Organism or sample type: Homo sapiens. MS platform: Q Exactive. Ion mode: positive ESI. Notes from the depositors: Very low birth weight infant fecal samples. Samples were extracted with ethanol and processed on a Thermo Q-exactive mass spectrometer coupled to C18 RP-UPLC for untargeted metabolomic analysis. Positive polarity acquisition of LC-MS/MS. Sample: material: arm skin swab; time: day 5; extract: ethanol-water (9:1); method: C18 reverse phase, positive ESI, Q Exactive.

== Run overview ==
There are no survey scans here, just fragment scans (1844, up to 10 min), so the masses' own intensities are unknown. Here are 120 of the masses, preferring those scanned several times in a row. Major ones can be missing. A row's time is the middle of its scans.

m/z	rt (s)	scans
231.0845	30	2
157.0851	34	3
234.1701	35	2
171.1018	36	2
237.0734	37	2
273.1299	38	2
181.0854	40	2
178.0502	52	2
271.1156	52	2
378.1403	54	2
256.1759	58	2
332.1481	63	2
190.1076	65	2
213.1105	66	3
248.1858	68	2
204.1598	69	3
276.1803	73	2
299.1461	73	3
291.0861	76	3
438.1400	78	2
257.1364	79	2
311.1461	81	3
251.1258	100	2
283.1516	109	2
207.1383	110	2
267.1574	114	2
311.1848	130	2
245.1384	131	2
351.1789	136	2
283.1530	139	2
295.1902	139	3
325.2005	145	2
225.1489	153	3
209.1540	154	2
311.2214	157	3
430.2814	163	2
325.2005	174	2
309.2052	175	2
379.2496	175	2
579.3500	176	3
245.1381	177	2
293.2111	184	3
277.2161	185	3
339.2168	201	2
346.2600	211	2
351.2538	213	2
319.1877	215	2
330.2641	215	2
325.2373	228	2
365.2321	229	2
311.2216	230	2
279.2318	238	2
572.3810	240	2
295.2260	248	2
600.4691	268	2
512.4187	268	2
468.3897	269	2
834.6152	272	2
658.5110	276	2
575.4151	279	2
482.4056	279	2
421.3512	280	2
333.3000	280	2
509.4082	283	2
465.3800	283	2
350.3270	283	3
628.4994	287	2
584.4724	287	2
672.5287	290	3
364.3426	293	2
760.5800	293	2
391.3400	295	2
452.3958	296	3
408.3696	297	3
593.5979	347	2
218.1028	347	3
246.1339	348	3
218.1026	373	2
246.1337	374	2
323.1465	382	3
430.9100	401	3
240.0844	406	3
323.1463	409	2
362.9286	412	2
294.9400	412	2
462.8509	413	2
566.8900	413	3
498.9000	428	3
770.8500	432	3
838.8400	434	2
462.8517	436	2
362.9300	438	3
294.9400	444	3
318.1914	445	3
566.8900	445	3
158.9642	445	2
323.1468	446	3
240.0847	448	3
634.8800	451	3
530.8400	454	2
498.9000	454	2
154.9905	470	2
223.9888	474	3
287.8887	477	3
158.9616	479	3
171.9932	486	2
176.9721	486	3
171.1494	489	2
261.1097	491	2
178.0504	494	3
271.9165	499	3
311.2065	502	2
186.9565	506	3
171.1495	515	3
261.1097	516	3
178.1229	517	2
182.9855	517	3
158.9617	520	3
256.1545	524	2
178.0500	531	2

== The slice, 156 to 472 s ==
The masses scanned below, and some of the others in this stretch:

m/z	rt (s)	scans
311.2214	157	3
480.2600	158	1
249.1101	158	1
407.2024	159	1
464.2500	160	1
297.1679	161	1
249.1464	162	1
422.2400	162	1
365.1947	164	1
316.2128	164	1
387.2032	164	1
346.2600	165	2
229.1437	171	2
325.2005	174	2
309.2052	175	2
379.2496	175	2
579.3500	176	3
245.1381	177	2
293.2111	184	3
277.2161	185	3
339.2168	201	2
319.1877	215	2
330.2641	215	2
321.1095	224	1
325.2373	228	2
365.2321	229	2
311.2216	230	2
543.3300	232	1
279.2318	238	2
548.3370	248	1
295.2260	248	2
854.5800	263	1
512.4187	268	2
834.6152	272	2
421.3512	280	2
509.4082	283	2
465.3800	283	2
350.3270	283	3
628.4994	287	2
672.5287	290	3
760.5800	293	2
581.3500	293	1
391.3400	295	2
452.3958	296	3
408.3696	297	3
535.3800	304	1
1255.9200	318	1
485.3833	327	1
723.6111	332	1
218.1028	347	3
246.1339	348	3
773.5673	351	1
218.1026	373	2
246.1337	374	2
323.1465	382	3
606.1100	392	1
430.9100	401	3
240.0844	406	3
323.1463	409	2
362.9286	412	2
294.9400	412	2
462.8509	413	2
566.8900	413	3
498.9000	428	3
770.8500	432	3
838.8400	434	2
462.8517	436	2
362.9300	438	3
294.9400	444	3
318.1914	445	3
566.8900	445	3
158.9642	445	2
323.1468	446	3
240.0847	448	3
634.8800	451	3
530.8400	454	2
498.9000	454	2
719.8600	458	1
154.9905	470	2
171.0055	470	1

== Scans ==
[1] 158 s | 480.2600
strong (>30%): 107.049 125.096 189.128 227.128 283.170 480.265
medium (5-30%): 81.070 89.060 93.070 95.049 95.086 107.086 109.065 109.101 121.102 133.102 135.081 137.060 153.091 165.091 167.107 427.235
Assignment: Likely OCC1OC(OC(CCCCc2ccc(O)cc2)CCc2ccc(O)cc2)C(O)C(O)C1O or a close isomer (C25H34O8, [M+NH4]+). A better scan would help confirm this.
Structure candidates for C25H34O8 [M+NH4]+, most likely first: OCC1OC(OC(CCCCc2ccc(O)cc2)CCc2ccc(O)cc2)C(O)C(O)C1O: 45% | OCC1OC(Oc2ccc(CCCCC(O)CCc3ccc(O)cc3)cc2)C(O)C(O)C1O: 3% | other: 52%
Peaks: 81.070 = C6H9+ | 89.060 = C4H9O2+ | 93.070 = C7H9+ | 95.049 = C6H7O+ | 95.086 = C7H11+ | 107.049 = C7H7O+ | 107.086 = C8H11+ | 109.065 = C7H9O+ | 109.101 = C8H13+ | 121.102 = C9H13+ | 125.096 = C8H13O+ | 133.102 = C10H13+ | 135.081 = C9H11O+ | 137.060 = C8H9O2+ | 153.091 = C9H13O2+ | 165.091 = C10H13O2+ | 167.107 = C10H15O2+ | 189.128 = C13H17O+ | 227.128 = C12H19O4+ | 283.170 = C19H23O2+ | 427.235 = C22H35O8+ (loss of C3H3N) | 480.265 = C25H38NO8+ precursor

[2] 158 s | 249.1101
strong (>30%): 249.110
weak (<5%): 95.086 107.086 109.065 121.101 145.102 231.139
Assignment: Best ion formula, uncertain: C12H18NaO4+.
Structure candidates for C12H18O4 [M+Na]+, most likely first: CC(=O)OC1C=C(C)CC2C1OOC2(C)C: 11% | COC(=O)C1(CCC(C)=O)CCC(C)C1=O: 4% | other: 85%
Peaks: 95.086 = C7H11+ | 107.086 = C8H11+ | 109.065 = C7H9O+ | 121.101 = C9H13+ | 145.102 = C11H13+ | 249.110 = C12H18NaO4+ precursor

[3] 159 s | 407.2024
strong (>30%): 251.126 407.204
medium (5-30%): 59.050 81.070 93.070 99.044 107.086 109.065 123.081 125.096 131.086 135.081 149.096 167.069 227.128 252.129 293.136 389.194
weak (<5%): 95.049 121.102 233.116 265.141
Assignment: Best ion formula, uncertain: C20H32NaO7+. A better scan would help confirm this.
Peaks: 59.050 = C3H7O+ | 81.070 = C6H9+ | 93.070 = C7H9+ | 95.049 = C6H7O+ | 99.044 = C5H7O2+ | 107.086 = C8H11+ | 109.065 = C7H9O+ | 121.102 = C9H13+ | 123.081 = C8H11O+ | 125.096 = C8H13O+ | 131.086 = C10H11+ | 135.081 = C9H11O+ | 149.096 = C10H13O+ | 167.069 = C7H12NaO3+ | 227.128 = C12H19O4+ | 233.116 = C12H18NaO3+ | 251.126 = C12H20NaO4+ | 265.141 = C13H22NaO4+ | 293.136 = C14H22NaO5+ | 389.194 = C20H30NaO6+ (loss of H2O) | 407.204 = C20H32NaO7+ precursor

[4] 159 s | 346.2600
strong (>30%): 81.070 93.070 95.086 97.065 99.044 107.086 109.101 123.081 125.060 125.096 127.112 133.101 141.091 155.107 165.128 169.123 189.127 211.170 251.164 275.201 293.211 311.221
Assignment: C18H36NO5+; most likely C18H32O5 as [M+NH4]+. No structure assigned.
Peaks: 81.070 = C6H9+ | 93.070 = C7H9+ | 95.086 = C7H11+ | 97.065 = C6H9O+ | 99.044 = C5H7O2+ | 107.086 = C8H11+ | 109.101 = C8H13+ | 123.081 = C8H11O+ | 125.060 = C7H9O2+ | 125.096 = C8H13O+ | 127.112 = C8H15O+ | 133.101 = C10H13+ | 141.091 = C8H13O2+ | 155.107 = C9H15O2+ | 165.128 = C11H17O+ | 169.123 = C10H17O2+ | 189.127 = C13H17O+ | 211.170 = C13H23O2+ | 251.164 = C15H23O3+ | 275.201 = C18H27O2+ | 293.211 = C18H29O3+ (loss of 2 H2O + NH3) | 311.221 = C18H31O4+ (loss of H2O + NH3)

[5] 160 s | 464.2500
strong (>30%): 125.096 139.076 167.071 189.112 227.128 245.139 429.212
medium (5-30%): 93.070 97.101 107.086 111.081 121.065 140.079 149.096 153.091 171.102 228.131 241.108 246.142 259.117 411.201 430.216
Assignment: Best ion formula, uncertain: C21H38NO10+.
Peaks: 93.070 = C7H9+ | 97.101 = C7H13+ | 107.086 = C8H11+ | 111.081 = C7H11O+ | 121.065 = C8H9O+ | 125.096 = C8H13O+ | 139.076 = C8H11O2+ | 149.096 = C10H13O+ | 153.091 = C9H13O2+ | 167.071 = C9H11O3+ | 171.102 = C9H15O3+ | 189.112 = C9H17O4+ | 227.128 = C12H19O4+ | 241.108 = C12H17O5+ | 245.139 = C12H21O5+ | 259.117 = C12H19O6+ | 411.201 = C21H31O8+ (loss of 2 H2O + NH3) | 429.212 = C21H33O9+ (loss of H2O + NH3)

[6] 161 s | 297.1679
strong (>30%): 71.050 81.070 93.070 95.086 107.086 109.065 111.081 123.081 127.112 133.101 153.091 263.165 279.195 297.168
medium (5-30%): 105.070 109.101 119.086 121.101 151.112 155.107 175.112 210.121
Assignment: Ranked ion formulas (unconfirmed): C14H26NaO5+ 0.08. Low-mass fragments fit 155.107 C9H15O2+, 133.101 C10H13+, 121.101 C9H13+, 119.086 C9H11+, 109.101 C8H13+, 107.086 C8H11+, 105.070 C8H9+, 95.086 C7H11+, 93.070 C7H9+, 81.070 C6H9+, 71.050 C4H7O+.

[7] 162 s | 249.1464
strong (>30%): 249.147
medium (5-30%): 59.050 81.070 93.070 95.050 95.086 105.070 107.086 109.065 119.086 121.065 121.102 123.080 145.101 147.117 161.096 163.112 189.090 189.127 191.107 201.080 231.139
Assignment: Best ion formula, uncertain: C13H22NaO3+.
Structure candidates for C13H22O3 [M+Na]+, most likely first: Methyl dihydrojasmonate, CCCCCC1C(=O)CCC1CC(=O)OC: 25% | other: 75%
Peaks: 59.050 = C3H7O+ | 81.070 = C6H9+ | 93.070 = C7H9+ | 95.050 = C6H7O+ | 95.086 = C7H11+ | 105.070 = C8H9+ | 107.086 = C8H11+ | 109.065 = C7H9O+ | 119.086 = C9H11+ | 121.065 = C8H9O+ | 121.102 = C9H13+ | 123.080 = C8H11O+ | 145.101 = C11H13+ | 147.117 = C11H15+ | 161.096 = C11H13O+ | 163.112 = C11H15O+ | 189.090 = C10H14NaO2+ (loss of C3H8O) | 189.127 = C13H17O+ | 249.147 = C13H22NaO3+ precursor

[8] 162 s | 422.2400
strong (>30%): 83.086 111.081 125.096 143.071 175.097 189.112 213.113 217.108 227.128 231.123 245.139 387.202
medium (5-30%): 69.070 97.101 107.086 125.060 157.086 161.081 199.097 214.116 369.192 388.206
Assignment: Best ion formula, uncertain: C19H36NO9+.
Peaks: 69.070 = C5H9+ | 83.086 = C6H11+ | 97.101 = C7H13+ | 107.086 = C8H11+ | 111.081 = C7H11O+ | 125.060 = C7H9O2+ | 125.096 = C8H13O+ | 143.071 = C7H11O3+ | 157.086 = C8H13O3+ | 161.081 = C7H13O4+ | 175.097 = C8H15O4+ | 189.112 = C9H17O4+ | 199.097 = C10H15O4+ | 213.113 = C11H17O4+ | 217.108 = C10H17O5+ | 227.128 = C12H19O4+ | 231.123 = C11H19O5+ | 245.139 = C12H21O5+ | 369.192 = C19H29O7+ (loss of 2 H2O + NH3) | 387.202 = C19H31O8+ (loss of H2O + NH3)

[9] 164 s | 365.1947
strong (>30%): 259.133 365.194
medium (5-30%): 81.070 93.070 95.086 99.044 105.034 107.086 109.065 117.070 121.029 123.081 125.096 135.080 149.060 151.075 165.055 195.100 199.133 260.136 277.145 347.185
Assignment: Ranked ion formulas (unconfirmed): C20H29O6+ 0.73. Top candidate: [M+H]+ of C20H28O6. If C20H29O6+: assigned product ions: 347.185 C20H27O5+, 277.145 C16H21O4+, 259.133 C16H19O3+, 199.133 C11H19O3+, 165.055 C9H9O3+, 151.075 C9H11O2+, 149.060 C9H9O2+, 135.080 C9H11O+, 125.096 C8H13O+, 123.081 C8H11O+, 121.029 C7H5O2+, 117.070 C9H9+, 109.065 C7H9O+, 107.086 C8H11+, 105.034 C7H5O+, 99.044 C5H7O2+, 95.086 C7H11+, 93.070 C7H9+, 81.070 C6H9+. Precursor loses H2O to 347.185.

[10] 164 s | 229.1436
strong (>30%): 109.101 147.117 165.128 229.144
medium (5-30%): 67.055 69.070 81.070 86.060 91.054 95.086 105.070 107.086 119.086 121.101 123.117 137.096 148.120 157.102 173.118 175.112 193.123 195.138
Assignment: A weak lead: FA 12:2;O2, C12H20O4, [M+H]+.
Peaks: 67.055 = C5H7+ | 69.070 = C5H9+ | 81.070 = C6H9+ | 91.054 = C7H7+ | 95.086 = C7H11+ | 105.070 = C8H9+ | 107.086 = C8H11+ | 109.101 = C8H13+ | 119.086 = C9H11+ | 121.101 = C9H13+ | 123.117 = C9H15+ | 137.096 = C9H13O+ (loss of C3H8O3) | 147.117 = C11H15+ | 157.102 = C12H13+ | 165.128 = C11H17O+ (loss of CH2O2 + H2O) | 173.118 = C9H17O3+ (loss of C3H4O) | 175.112 = C12H15O+ (loss of 3 H2O) | 193.123 = C12H17O2+ (loss of 2 H2O) | 229.144 = C12H21O4+ precursor

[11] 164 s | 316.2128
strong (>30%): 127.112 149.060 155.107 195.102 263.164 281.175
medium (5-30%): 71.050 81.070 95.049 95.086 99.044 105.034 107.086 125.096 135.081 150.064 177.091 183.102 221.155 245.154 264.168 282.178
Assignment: C16H30NO5+; most likely C16H26O5 as [M+NH4]+. No structure assigned.
Peaks: 71.050 = C4H7O+ | 81.070 = C6H9+ | 95.049 = C6H7O+ | 95.086 = C7H11+ | 99.044 = C5H7O2+ | 105.034 = C7H5O+ | 107.086 = C8H11+ | 125.096 = C8H13O+ | 127.112 = C8H15O+ | 135.081 = C9H11O+ | 149.060 = C9H9O2+ | 155.107 = C9H15O2+ | 183.102 = C10H15O3+ | 221.155 = C14H21O2+ | 245.154 = C16H21O2+ | 263.164 = C16H23O3+ (loss of 2 H2O + NH3) | 281.175 = C16H25O4+ (loss of H2O + NH3)

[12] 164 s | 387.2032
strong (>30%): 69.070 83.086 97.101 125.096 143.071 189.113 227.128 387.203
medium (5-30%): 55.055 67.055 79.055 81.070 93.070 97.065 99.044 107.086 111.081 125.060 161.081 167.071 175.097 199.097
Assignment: C19H31O8+; most likely C19H30O8 as [M+H]+. No structure assigned.
Peaks: 55.055 = C4H7+ | 67.055 = C5H7+ | 69.070 = C5H9+ | 79.055 = C6H7+ | 81.070 = C6H9+ | 83.086 = C6H11+ | 93.070 = C7H9+ | 97.065 = C6H9O+ | 97.101 = C7H13+ | 99.044 = C5H7O2+ | 107.086 = C8H11+ | 111.081 = C7H11O+ | 125.060 = C7H9O2+ | 125.096 = C8H13O+ | 143.071 = C7H11O3+ | 161.081 = C7H13O4+ | 167.071 = C9H11O3+ | 175.097 = C8H15O4+ | 189.113 = C9H17O4+ | 199.097 = C10H15O4+ | 227.128 = C12H19O4+ | 387.203 = C19H31O8+ precursor

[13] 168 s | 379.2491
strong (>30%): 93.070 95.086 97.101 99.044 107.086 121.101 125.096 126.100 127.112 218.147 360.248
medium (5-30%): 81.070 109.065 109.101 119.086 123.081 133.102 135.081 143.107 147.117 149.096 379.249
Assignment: C22H35O5+; most likely C22H34O5 as [M+H]+. No structure assigned.
Peaks: 81.070 = C6H9+ | 93.070 = C7H9+ | 95.086 = C7H11+ | 97.101 = C7H13+ | 99.044 = C5H7O2+ | 107.086 = C8H11+ | 109.065 = C7H9O+ | 109.101 = C8H13+ | 119.086 = C9H11+ | 121.101 = C9H13+ | 123.081 = C8H11O+ | 125.096 = C8H13O+ | 127.112 = C8H15O+ | 133.102 = C10H13+ | 135.081 = C9H11O+ | 143.107 = C8H15O2+ | 147.117 = C11H15+ | 149.096 = C10H13O+ | 379.249 = C22H35O5+ precursor

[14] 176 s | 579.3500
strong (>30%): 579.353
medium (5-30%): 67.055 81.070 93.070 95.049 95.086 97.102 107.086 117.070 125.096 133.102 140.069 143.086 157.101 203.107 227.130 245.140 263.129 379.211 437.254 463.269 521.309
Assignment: Ranked ion formulas (unconfirmed): C32H51O9+ 0.10. Low-mass fragments fit 157.101 C12H13+, 143.086 C11H11+, 133.102 C10H13+, 117.070 C9H9+, 107.086 C8H11+, 97.102 C7H13+, 95.086 C7H11+, 93.070 C7H9+, 81.070 C6H9+, 67.055 C5H7+.

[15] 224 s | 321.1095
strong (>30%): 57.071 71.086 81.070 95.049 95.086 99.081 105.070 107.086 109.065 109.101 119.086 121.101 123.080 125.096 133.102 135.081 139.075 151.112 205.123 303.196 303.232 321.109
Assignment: Best ion formula, uncertain: C15H22KO5+.
Peaks: 57.071 = C4H9+ | 71.086 = C5H11+ | 81.070 = C6H9+ | 95.049 = C6H7O+ | 95.086 = C7H11+ | 99.081 = C6H11O+ | 105.070 = C8H9+ | 107.086 = C8H11+ | 109.065 = C7H9O+ | 109.101 = C8H13+ | 119.086 = C9H11+ | 121.101 = C9H13+ | 123.080 = C8H11O+ | 125.096 = C8H13O+ | 133.102 = C10H13+ | 135.081 = C9H11O+ | 139.075 = C8H11O2+ | 151.112 = C10H15O+ | 205.123 = C13H17O2+ | 321.109 = C15H22KO5+ precursor

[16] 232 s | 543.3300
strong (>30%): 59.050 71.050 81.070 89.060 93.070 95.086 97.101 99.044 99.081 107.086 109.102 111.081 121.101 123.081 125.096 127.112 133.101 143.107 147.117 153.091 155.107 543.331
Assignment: Ranked ion formulas (unconfirmed): C32H47O7+ 0.22. Low-mass fragments fit 155.107 C9H15O2+, 147.117 C11H15+, 133.101 C10H13+, 121.101 C9H13+, 109.102 C8H13+, 107.086 C8H11+, 97.101 C7H13+, 95.086 C7H11+, 93.070 C7H9+, 89.060 C4H9O2+, 81.070 C6H9+, 71.050 C4H7O+, 59.050 C3H7O+. Commonly read as 89.060 (polyethylene glycol unit), though other structures fit.

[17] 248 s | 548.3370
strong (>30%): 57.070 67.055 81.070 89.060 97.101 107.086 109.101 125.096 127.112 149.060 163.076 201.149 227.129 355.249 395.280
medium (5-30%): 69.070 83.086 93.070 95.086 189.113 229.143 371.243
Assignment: Ranked ion formulas (unconfirmed): C27H51NO8P+ 0.12. Low-mass fragments fit 109.101 C8H13+, 107.086 C8H11+, 97.101 C7H13+, 95.086 C7H11+, 93.070 C7H9+, 89.060 C4H9O2+, 83.086 C6H11+, 81.070 C6H9+, 69.070 C5H9+, 67.055 C5H7+, 57.070 C4H9+. Commonly read as 89.060 (polyethylene glycol unit), though other structures fit.

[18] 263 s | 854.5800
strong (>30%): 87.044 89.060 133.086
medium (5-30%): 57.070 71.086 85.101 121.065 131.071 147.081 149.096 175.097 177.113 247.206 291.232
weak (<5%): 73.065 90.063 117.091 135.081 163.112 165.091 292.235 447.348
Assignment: [M+NH4]+ of C43H80O15; a weak lead is CCCCCCCCCc1ccc(OCCOCCOCCOCCOCCOCCOCCOCCOCCOCCOCCOCCOCCOCCO)cc1 or something close to it.
Structure candidates for C43H80O15 [M+NH4]+, most likely first: CCCCCCCCCc1ccc(OCCOCCOCCOCCOCCOCCOCCOCCOCCOCCOCCOCCOCCOCCO)cc1: 33% | CCC(C)CCC(CC)c1ccc(OCCOCCOCCOCCOCCOCCOCCOCCOCCOCCOCCOCCOCCOCCO)cc1: 6% | CCCCCCC(C)(C)c1ccc(OCCOCCOCCOCCOCCOCCOCCOCCOCCOCCOCCOCCOCCOCCO)cc1: 4% | other: 57%
Peaks: 57.070 = C4H9+ | 71.086 = C5H11+ | 85.101 = C6H13+ | 87.044 = C4H7O2+ | 89.060 = C4H9O2+ | 121.065 = C8H9O+ | 131.071 = C6H11O3+ | 133.086 = C6H13O3+ | 147.081 = C10H11O+ | 149.096 = C10H13O+ | 165.091 = C10H13O2+ | 175.097 = C8H15O4+ | 177.113 = C8H17O4+ | 247.206 = C17H27O+ | 291.232 = C19H31O2+ | 447.348 = C28H47O4+

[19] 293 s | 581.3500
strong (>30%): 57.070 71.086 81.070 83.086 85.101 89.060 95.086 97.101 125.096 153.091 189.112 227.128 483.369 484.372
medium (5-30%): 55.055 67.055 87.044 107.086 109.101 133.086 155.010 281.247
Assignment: Probably PA 25:1;O2, C28H53O10P, as [M+H]+.
Peaks: 55.055 = C4H7+ | 57.070 = C4H9+ | 67.055 = C5H7+ | 71.086 = C5H11+ | 81.070 = C6H9+ | 83.086 = C6H11+ | 85.101 = C6H13+ | 87.044 = C4H7O2+ | 89.060 = C4H9O2+ | 95.086 = C7H11+ | 97.101 = C7H13+ | 107.086 = C8H11+ | 109.101 = C8H13+ | 125.096 = C8H13O+ | 133.086 = C6H13O3+ | 153.091 = C9H13O2+ | 155.010 = C3H8O5P+ | 189.112 = C9H17O4+ | 227.128 = C12H19O4+ | 281.247 = C18H33O2+ | 483.369 = C28H51O6+ (loss of H3PO4)

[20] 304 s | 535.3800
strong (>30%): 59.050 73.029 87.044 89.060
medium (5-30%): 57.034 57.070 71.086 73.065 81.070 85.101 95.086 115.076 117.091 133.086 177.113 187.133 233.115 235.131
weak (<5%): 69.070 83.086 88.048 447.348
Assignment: Low-mass fragments fit 95.086 C7H11+, 89.060 C4H9O2+, 87.044 C4H7O2+, 85.101 C6H13+, 81.070 C6H9+, 73.065 C4H9O+, 73.029 C3H5O2+, 71.086 C5H11+, 59.050 C3H7O+, 57.070 C4H9+, 57.034 C3H5O+. Commonly read as 89.060 (polyethylene glycol unit), though other structures fit.

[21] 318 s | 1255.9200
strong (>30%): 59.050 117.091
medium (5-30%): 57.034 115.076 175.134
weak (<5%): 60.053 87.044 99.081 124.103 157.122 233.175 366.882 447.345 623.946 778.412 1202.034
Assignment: [M+NH4]+ of C63H128O22; best candidate, uncertain: CC(O)COC(C)COC(C)COC(C)COC(C)COC(C)COC(C)COC(C)COC(C)COC(C)COC(C)COC(C)COC(C)COC(C)COC(C)COC(C)COC(C)COC(C)COC(C)COC(C)COC(C)CO. What was isolated is the M+1 isotope of that ion.

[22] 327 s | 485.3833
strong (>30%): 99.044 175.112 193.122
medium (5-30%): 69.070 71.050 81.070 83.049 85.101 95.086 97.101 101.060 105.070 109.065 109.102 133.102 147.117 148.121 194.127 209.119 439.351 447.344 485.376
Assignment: C26H54NaO6+; most likely C26H54O6 as [M+Na]+. No structure assigned. This ion alone may not settle the call.
Peaks: 69.070 = C5H9+ | 71.050 = C4H7O+ | 81.070 = C6H9+ | 83.049 = C5H7O+ | 85.101 = C6H13+ | 95.086 = C7H11+ | 97.101 = C7H13+ | 99.044 = C5H7O2+ | 101.060 = C5H9O2+ | 105.070 = C8H9+ | 109.065 = C7H9O+ | 109.102 = C8H13+ | 133.102 = C10H13+ | 147.117 = C11H15+ | 175.112 = C12H15O+ | 193.122 = C12H17O2+ | 485.376 = C26H54NaO6+ precursor

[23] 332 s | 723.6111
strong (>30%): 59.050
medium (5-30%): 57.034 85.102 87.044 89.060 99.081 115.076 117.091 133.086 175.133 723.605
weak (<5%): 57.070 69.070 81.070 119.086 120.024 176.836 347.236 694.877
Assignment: Ranked ion formulas (unconfirmed): C44H83O7+ 0.38. Low-mass fragments fit 89.060 C4H9O2+, 87.044 C4H7O2+, 85.102 C6H13+, 59.050 C3H7O+, 57.034 C3H5O+. Commonly read as 89.060 (polyethylene glycol unit), though other structures fit.

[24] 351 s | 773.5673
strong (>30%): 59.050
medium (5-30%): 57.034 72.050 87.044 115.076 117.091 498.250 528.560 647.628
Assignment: Likely CC(O)COC(C)COC(C)COC(C)COC(C)COC(C)COC(C)COC(C)COC(C)COC(C)COC(C)COC(C)COC(C)CO (C39H80O14, [M+H]+). Likely class: Organooxygen compounds.
Structure candidates for C39H80O14 [M+H]+, most likely first: CC(O)COC(C)COC(C)COC(C)COC(C)COC(C)COC(C)COC(C)COC(C)COC(C)COC(C)COC(C)COC(C)CO: 75% | other: 25%
Peaks: 57.034 = C3H5O+ | 59.050 = C3H7O+ | 87.044 = C4H7O2+ | 115.076 = C6H11O2+ | 117.091 = C6H13O2+

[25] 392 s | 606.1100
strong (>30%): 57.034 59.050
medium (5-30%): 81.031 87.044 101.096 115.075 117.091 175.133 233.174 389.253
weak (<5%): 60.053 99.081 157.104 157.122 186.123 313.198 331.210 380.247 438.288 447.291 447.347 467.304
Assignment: Low-mass fragments fit 87.044 C4H7O2+, 59.050 C3H7O+, 57.034 C3H5O+.

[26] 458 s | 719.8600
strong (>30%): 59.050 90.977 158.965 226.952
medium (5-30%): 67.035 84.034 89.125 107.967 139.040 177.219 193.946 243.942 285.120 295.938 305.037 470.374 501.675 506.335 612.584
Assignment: Low-mass fragments fit 139.040 C7H7O3+, 59.050 C3H7O+.

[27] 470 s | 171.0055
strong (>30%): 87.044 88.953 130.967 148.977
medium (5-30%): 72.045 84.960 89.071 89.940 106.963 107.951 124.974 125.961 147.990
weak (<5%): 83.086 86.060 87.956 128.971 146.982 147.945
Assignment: Low-mass fragments fit 87.044 C4H7O2+.

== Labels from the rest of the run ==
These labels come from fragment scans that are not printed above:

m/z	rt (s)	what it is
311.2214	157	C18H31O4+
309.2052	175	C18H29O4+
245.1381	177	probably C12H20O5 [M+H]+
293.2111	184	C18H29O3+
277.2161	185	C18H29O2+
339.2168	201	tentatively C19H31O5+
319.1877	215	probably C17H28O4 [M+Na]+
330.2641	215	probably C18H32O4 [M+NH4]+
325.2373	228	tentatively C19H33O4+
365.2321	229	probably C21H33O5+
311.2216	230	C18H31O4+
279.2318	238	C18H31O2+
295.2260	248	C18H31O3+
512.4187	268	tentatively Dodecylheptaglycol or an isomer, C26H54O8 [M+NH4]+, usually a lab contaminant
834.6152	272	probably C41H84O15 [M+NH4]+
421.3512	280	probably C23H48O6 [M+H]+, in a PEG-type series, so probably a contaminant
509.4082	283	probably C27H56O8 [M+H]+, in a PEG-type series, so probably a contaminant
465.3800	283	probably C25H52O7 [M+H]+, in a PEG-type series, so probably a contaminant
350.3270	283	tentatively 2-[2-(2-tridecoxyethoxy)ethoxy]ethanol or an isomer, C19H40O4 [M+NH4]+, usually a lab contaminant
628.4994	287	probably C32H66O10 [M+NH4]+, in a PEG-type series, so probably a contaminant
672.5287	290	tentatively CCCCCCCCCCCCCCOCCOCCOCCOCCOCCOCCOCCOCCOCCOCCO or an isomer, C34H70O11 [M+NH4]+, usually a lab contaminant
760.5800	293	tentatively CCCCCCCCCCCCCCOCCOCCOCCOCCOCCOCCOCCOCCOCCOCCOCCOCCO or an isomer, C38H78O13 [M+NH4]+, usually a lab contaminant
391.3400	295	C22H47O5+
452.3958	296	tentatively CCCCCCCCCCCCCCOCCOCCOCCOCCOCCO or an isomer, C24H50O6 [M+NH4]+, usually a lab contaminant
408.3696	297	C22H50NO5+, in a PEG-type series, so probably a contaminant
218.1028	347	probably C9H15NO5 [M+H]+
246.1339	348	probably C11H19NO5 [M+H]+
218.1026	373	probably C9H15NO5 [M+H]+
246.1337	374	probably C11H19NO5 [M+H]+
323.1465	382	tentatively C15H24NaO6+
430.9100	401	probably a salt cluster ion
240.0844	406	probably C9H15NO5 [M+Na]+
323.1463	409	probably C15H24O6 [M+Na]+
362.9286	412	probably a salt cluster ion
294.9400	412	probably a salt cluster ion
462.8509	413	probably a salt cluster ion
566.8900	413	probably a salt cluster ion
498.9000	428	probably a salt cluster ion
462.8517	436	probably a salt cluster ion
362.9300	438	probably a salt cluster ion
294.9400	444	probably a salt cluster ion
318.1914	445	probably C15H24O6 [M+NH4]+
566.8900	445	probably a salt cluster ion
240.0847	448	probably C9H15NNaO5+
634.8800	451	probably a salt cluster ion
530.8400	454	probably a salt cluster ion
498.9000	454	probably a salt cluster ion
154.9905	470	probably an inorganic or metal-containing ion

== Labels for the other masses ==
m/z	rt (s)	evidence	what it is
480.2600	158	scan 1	likely OCC1OC(OC(CCCCc2ccc(O)cc2)CCc2ccc(O)cc2)C(O)C(O)C1O or an isomer, C25H34O8 [M+NH4]+
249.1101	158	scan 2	tentatively C12H18NaO4+
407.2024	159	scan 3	tentatively C20H32NaO7+
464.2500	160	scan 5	tentatively C21H38NO10+
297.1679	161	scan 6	not assigned
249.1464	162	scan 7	tentatively C13H22NaO3+
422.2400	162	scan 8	tentatively C19H36NO9+
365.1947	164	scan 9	not assigned
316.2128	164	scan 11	probably C16H26O5 [M+NH4]+
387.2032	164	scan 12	probably C19H30O8 [M+H]+
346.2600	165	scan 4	probably C18H32O5 [M+NH4]+
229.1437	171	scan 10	tentatively FA 12:2;O2, C12H20O4 [M+H]+
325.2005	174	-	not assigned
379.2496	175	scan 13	probably C22H34O5 [M+H]+
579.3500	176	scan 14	not assigned
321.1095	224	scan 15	tentatively C15H22KO5+
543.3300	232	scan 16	not assigned
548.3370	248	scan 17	not assigned
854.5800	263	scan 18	tentatively CCCCCCCCCc1ccc(OCCOCCOCCOCCOCCOCCOCCOCCOCCOCCOCCOCCOCCOCCO)cc1 or an isomer, C43H80O15 [M+NH4]+, usually a lab contaminant
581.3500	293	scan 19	likely PA 25:1;O2, C28H53O10P [M+H]+
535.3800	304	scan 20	not assigned
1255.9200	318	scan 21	perhaps an isotope peak of C63H132NO22+
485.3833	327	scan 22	probably C26H54O6 [M+Na]+
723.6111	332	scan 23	not assigned
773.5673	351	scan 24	likely CC(O)COC(C)COC(C)COC(C)COC(C)COC(C)COC(C)COC(C)COC(C)COC(C)COC(C)COC(C)COC(C)CO, C39H80O14 [M+H]+, usually a lab contaminant
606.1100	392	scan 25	not assigned
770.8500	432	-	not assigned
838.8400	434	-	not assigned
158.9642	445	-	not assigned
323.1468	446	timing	probably [M+Na]+ of the molecule that gives 318.1914 (C15H24O6)
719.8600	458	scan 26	not assigned
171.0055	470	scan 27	not assigned

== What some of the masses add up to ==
- At 445 s, 2 masses probably come from one molecule, C15H24O6: 318.1914 [M+NH4]+ and 323.1468 [M+Na]+.